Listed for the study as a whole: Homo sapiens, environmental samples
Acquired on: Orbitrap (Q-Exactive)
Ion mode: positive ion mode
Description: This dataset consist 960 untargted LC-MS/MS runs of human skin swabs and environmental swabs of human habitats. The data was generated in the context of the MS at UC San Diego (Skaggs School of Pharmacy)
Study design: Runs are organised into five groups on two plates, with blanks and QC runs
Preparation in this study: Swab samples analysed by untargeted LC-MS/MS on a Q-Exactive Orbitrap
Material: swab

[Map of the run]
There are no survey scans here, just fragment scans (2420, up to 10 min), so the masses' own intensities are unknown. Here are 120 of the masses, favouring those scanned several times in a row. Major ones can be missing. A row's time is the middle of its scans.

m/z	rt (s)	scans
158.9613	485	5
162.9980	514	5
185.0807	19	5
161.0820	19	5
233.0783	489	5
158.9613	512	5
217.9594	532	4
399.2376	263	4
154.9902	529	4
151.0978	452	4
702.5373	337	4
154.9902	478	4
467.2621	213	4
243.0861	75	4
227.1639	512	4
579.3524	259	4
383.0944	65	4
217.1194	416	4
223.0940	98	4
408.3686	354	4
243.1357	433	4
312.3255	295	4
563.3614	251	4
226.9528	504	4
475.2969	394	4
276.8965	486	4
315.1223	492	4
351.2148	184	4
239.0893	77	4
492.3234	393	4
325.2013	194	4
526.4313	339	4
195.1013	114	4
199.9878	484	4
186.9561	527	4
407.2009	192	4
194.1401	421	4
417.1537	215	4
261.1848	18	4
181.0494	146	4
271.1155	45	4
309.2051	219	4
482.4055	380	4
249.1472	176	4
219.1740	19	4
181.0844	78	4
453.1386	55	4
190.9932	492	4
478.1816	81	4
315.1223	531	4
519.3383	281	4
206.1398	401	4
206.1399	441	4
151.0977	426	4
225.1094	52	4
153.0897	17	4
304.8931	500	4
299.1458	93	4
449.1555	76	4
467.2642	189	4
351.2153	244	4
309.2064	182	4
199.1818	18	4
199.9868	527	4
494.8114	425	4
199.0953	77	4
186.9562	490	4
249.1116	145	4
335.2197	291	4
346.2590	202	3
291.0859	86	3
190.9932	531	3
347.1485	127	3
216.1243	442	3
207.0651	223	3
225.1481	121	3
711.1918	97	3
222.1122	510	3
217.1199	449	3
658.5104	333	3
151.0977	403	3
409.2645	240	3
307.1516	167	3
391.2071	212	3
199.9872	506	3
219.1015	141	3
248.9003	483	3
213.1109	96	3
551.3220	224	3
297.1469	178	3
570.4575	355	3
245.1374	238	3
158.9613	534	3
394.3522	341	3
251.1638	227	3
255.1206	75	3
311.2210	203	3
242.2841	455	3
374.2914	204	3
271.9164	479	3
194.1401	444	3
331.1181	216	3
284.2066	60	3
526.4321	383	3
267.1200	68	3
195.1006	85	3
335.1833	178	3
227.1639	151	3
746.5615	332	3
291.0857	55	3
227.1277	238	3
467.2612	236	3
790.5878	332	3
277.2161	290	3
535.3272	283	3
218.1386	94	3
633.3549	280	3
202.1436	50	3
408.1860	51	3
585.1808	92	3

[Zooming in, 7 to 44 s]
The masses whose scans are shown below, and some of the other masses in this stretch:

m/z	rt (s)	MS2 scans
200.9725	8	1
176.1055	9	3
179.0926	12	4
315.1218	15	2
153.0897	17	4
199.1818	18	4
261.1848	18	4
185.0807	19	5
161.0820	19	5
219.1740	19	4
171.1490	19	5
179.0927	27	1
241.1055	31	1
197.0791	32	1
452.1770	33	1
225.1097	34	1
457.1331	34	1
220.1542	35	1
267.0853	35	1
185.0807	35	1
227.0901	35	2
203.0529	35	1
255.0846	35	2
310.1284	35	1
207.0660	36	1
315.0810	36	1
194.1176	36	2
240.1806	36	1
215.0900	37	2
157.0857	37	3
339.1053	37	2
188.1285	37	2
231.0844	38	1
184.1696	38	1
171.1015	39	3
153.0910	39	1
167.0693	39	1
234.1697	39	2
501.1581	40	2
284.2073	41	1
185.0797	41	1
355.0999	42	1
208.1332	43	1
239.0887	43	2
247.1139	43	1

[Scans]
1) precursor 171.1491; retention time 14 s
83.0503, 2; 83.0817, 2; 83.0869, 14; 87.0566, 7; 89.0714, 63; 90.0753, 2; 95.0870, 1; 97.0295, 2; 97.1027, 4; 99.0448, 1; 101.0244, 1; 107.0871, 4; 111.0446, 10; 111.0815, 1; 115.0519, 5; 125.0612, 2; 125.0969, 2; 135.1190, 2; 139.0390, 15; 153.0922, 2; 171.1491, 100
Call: Ion C9H19N2O+, likely [M+H]+ of C9H18N2O; structure open. (p = 0.88).
Structure candidates for C9H18N2O [M+H]+, most likely first:
- 3-Cyclohexyl-1,1-dimethylurea, CN(C)C(=O)NC1CCCCC1: 0.24
- 1-Cyclohexyl-3-ethylurea, CCNC(=O)NC1CCCCC1: 0.05
- other: 0.71
Peak assignments:
- 89.0714: C3H9N2O+ (loss of C6H10)
- 171.1491: C9H19N2O+ precursor

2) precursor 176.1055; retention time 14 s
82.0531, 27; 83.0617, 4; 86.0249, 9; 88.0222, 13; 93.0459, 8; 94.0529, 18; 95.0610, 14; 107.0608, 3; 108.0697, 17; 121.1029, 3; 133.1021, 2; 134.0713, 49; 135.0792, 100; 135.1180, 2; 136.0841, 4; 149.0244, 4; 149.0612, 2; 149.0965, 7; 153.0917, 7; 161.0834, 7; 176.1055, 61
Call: Low-mass fragments fit 134.0713 C7H8N3+.

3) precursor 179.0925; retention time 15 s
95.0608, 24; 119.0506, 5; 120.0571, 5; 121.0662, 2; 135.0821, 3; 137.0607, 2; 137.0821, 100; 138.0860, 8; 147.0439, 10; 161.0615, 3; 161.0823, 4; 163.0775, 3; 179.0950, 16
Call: Ion formula probably C8H11N4O+. (p = 0.80).
Peak assignments:
- 95.0608: C5H7N2+ (loss of C3H4N2O)
- 137.0821: C6H9N4+ (loss of C2H2O)

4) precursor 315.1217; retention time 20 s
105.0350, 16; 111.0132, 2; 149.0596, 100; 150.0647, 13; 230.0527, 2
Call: Ion formula probably C18H19O5+. A better scan would help confirm this. (p = 0.89).
Structure candidates for C18H18O5 [M+H]+, most likely first:
- Diethylene glycol dibenzoate, O=C(OCCOCCOC(=O)c1ccccc1)c1ccccc1: 0.11
- other: 0.89
Peak assignments:
- 149.0596: C9H9O2+

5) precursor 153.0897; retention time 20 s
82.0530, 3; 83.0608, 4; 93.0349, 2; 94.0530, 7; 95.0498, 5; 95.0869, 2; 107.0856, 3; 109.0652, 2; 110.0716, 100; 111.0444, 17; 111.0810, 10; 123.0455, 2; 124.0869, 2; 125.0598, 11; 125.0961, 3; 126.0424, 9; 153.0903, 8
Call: Ion C9H13O2+, likely [M+H]+ of C9H12O2; structure open.

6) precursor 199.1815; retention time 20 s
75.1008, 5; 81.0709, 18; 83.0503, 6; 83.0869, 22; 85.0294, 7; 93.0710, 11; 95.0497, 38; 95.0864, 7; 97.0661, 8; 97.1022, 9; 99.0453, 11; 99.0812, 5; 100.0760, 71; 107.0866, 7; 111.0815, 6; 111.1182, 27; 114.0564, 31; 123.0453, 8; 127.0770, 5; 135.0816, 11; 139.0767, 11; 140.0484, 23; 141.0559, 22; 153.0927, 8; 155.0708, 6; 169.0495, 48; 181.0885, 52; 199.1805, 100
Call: Likely inorganic or metal-containing ion. A better scan would help confirm this. (p = 0.63)

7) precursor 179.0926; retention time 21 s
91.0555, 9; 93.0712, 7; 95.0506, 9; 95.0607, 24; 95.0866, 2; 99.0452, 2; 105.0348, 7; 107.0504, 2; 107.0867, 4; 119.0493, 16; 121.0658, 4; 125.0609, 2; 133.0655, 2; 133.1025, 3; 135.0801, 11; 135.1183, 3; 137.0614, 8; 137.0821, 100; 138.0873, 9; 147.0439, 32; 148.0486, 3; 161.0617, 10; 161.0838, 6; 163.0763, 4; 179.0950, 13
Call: Ion formula probably C8H11N4O+. A better scan would help confirm this. (p = 0.78).
Peak assignments:
- 95.0607: C5H7N2+ (loss of C3H4N2O)
- 137.0821: C6H9N4+ (loss of C2H2O)

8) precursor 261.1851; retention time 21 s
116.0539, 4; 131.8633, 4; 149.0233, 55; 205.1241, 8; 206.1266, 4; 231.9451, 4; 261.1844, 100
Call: Ion formula probably C17H25O2+. A better scan would help confirm this.

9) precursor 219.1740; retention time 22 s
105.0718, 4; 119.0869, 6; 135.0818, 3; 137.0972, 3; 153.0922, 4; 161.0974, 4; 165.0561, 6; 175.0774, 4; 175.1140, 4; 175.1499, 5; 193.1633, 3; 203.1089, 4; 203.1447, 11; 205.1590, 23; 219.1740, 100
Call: Ion formula probably C15H23O+.

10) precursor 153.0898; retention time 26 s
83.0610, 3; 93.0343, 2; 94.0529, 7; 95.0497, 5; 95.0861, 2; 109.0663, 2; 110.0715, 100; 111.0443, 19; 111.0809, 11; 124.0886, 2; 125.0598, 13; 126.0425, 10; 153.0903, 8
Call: Ion C9H13O2+, likely [M+H]+ of C9H12O2; structure open.

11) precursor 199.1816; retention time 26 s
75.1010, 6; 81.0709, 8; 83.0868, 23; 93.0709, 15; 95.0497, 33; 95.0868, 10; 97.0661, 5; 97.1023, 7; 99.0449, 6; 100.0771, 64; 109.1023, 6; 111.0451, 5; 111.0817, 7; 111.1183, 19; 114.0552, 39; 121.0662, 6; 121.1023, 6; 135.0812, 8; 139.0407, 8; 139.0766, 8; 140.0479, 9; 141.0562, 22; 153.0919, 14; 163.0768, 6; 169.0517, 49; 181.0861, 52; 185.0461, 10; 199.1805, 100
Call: Likely inorganic or metal-containing ion. A better scan would help confirm this. (p = 0.68)

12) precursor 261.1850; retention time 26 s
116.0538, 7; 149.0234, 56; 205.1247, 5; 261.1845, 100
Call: Ion formula probably C17H25O2+. A better scan would help confirm this.

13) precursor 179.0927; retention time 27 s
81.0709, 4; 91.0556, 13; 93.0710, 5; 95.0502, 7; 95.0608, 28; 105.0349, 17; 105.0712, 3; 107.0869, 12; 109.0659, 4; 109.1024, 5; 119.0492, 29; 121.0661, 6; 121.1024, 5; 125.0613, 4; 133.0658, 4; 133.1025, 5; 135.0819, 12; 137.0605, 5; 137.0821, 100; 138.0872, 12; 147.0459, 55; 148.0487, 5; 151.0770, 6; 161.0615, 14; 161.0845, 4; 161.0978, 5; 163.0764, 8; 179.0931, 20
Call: Ion formula probably C8H11N4O+. A better scan would help confirm this.

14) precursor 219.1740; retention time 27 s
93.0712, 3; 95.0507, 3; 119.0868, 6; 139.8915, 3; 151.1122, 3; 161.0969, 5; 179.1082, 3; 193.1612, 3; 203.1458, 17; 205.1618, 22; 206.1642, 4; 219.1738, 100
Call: Composition C15H23O+; not identified further.

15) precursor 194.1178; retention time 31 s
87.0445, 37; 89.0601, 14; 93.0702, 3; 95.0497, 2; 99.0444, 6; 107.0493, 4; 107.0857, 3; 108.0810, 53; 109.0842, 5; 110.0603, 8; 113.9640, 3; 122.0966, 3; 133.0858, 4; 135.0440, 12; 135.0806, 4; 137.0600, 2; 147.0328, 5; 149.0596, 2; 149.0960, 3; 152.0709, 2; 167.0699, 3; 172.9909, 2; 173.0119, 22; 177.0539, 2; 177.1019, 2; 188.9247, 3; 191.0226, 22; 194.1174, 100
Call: Composition C11H16NO2+; not identified further. A better scan would help confirm this. (p = 0.97).
Peak assignments:
- 87.0445: C4H7O2+
- 93.0702: C7H9+
- 95.0497: C6H7O+ (loss of C5H9NO)
- 99.0444: C5H7O2+ (loss of C6H9N)
- 107.0493: C7H7O+ (loss of C4H9NO)
- 107.0857: C8H11+ (loss of C3H5NO2)
- 108.0810: C7H10N+ (loss of C4H6O2)
- 110.0603: C6H8NO+ (loss of C5H8O)
- 122.0966: C8H12N+ (loss of C3H4O2)
- 135.0440: C8H7O2+ (loss of C3H9N)
- 137.0600: C8H9O2+ (loss of C3H7N)
- 149.0596: C9H9O2+ (loss of C2H7N)
- 152.0709: C8H10NO2+ (loss of C3H6)
- 194.1174: C11H16NO2+ precursor

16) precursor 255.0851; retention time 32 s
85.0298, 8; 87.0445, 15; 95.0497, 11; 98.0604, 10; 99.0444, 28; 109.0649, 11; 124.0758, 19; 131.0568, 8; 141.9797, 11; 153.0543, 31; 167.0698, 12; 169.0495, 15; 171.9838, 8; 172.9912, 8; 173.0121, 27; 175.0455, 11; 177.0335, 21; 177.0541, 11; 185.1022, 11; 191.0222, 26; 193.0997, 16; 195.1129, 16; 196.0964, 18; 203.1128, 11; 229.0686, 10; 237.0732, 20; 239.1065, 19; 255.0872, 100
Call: Ion formula probably C12H15O6+. A better scan would help confirm this.

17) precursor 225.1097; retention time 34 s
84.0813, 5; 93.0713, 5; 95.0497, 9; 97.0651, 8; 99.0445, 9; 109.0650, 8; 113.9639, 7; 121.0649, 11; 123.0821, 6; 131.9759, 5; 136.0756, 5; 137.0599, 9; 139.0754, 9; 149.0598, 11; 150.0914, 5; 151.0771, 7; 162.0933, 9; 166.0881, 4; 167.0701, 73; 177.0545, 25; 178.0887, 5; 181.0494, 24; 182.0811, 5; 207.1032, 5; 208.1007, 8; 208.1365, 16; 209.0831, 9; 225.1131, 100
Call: Low-mass fragments fit 150.0914 C9H12NO+, 99.0445 C5H7O2+, 97.0651 C6H9O+, 84.0813 C5H10N+.

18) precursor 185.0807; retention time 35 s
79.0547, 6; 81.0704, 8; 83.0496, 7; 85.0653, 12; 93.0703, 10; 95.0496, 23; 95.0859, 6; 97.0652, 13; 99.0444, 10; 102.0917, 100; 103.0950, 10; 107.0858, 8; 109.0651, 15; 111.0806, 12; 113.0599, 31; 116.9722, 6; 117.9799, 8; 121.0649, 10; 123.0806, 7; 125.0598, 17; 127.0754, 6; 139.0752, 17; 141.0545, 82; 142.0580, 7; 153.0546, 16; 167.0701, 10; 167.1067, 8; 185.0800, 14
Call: Ion C9H13O4+, likely [M+H]+ of C9H12O4; structure open. (p = 0.95).
Peak assignments:
- 79.0547: C6H7+
- 81.0704: C6H9+
- 83.0496: C5H7O+
- 85.0653: C5H9O+
- 93.0703: C7H9+ (loss of C2H4O4)
- 95.0496: C6H7O+ (loss of C3H6O3)
- 95.0859: C7H11+ (loss of C2H2O4)
- 97.0652: C6H9O+ (loss of C3H4O3)
- 99.0444: C5H7O2+ (loss of C4H6O2)
- 107.0858: C8H11+ (loss of CH2O4)
- 109.0651: C7H9O+ (loss of C2H4O3)
- 111.0806: C7H11O+ (loss of C2H2O3)
- 113.0599: C6H9O2+ (loss of C3H4O2)
- 121.0649: C8H9O+ (loss of CH2O2 + H2O)
- 125.0598: C7H9O2+ (loss of C2H4O2)
- 127.0754: C7H11O2+ (loss of C2H2O2)
- 139.0752: C8H11O2+ (loss of CH2O2)
- 141.0545: C7H9O3+ (loss of C2H4O)
- 153.0546: C8H9O3+ (loss of CH4O)
- 167.0701: C9H11O3+ (loss of H2O)
- 185.0800: C9H13O4+ precursor

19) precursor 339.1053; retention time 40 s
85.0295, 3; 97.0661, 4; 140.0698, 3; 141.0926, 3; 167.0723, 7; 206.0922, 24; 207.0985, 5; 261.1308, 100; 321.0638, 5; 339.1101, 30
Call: Ion formula probably C14H20NaO8+. A better scan would help confirm this. Some main peaks are unassigned, so the spectrum may be mixed.

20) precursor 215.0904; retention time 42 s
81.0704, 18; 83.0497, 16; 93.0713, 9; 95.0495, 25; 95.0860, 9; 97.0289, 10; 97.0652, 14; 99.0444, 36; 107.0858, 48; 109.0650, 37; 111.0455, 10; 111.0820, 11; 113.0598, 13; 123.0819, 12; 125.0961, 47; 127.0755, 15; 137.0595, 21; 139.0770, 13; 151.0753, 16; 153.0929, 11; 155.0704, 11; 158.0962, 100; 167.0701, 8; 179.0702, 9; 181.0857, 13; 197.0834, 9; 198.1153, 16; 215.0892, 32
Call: Ion formula probably C10H15O5+. (p = 0.58).
Peak assignments:
- 81.0704: C6H9+
- 83.0497: C5H7O+
- 95.0495: C6H7O+
- 95.0860: C7H11+
- 97.0289: C5H5O2+
- 97.0652: C6H9O+
- 99.0444: C5H7O2+
- 107.0858: C8H11+
- 109.0650: C7H9O+
- 113.0598: C6H9O2+
- 127.0755: C7H11O2+ (loss of C3H4O3)
- 137.0595: C8H9O2+ (loss of C2H6O3)
- 151.0753: C9H11O2+ (loss of CH2O2 + H2O)
- 155.0704: C8H11O3+ (loss of C2H4O2)
- 167.0701: C9H11O3+ (loss of CH4O2)
- 179.0702: C10H11O3+ (loss of 2 H2O)
- 215.0892: C10H15O5+ precursor

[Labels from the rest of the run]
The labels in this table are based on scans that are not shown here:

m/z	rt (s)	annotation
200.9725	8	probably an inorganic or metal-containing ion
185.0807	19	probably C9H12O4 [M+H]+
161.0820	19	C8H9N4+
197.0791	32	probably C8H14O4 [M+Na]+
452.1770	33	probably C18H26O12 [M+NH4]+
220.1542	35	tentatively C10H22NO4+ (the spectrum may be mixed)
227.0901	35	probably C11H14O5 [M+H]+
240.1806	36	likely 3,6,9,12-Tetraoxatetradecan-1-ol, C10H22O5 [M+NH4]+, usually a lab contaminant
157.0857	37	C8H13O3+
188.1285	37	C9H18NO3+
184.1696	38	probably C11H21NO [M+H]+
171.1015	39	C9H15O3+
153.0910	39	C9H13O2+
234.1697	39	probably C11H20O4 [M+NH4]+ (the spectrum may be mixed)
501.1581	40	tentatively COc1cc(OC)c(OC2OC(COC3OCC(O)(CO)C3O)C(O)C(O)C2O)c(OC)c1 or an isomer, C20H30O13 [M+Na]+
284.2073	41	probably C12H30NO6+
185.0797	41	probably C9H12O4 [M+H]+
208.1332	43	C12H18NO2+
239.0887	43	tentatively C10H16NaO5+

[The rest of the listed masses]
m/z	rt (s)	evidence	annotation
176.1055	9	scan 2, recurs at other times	unknown (perhaps background, or a peak's tail)
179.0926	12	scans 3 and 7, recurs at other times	tentatively C8H11N4O+ (perhaps background, or a peak's tail)
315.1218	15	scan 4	tentatively C18H19O5+
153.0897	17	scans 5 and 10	probably C9H12O2 [M+H]+
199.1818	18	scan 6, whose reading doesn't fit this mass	unknown
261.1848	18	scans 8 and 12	tentatively C17H25O2+
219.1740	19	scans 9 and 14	tentatively C15H23O+
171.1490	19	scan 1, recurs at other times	probably C9H18N2O [M+H]+ (perhaps background, or a peak's tail)
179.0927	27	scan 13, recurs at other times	tentatively C8H11N4O+ (perhaps background, or a peak's tail)
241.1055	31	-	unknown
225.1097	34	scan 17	unknown
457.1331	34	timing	probably [M+Na]+ of the molecule that gives 452.1770 (C18H26O12)
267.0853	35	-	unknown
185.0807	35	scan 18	probably C9H12O4 [M+H]+
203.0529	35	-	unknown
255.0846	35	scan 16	tentatively C12H15O6+
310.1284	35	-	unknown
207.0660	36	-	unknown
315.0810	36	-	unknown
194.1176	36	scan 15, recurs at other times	probably C11H16NO2+ (perhaps background, or a peak's tail)
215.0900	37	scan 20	tentatively C10H15O5+
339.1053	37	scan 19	tentatively C14H20NaO8+ (the spectrum may be mixed)
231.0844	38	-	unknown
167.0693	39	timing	probably [M+H-H2O]+ of the molecule that gives 185.0797 (C9H12O4)
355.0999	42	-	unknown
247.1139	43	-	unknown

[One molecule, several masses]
- At 33 s, 2 masses probably come from one molecule, C18H26O12: 452.1770 [M+NH4]+ and 457.1331 [M+Na]+.
- At 41 s, 2 masses probably come from one molecule, C9H12O4: 185.0797 [M+H]+ and 167.0693 [M+H-H2O]+.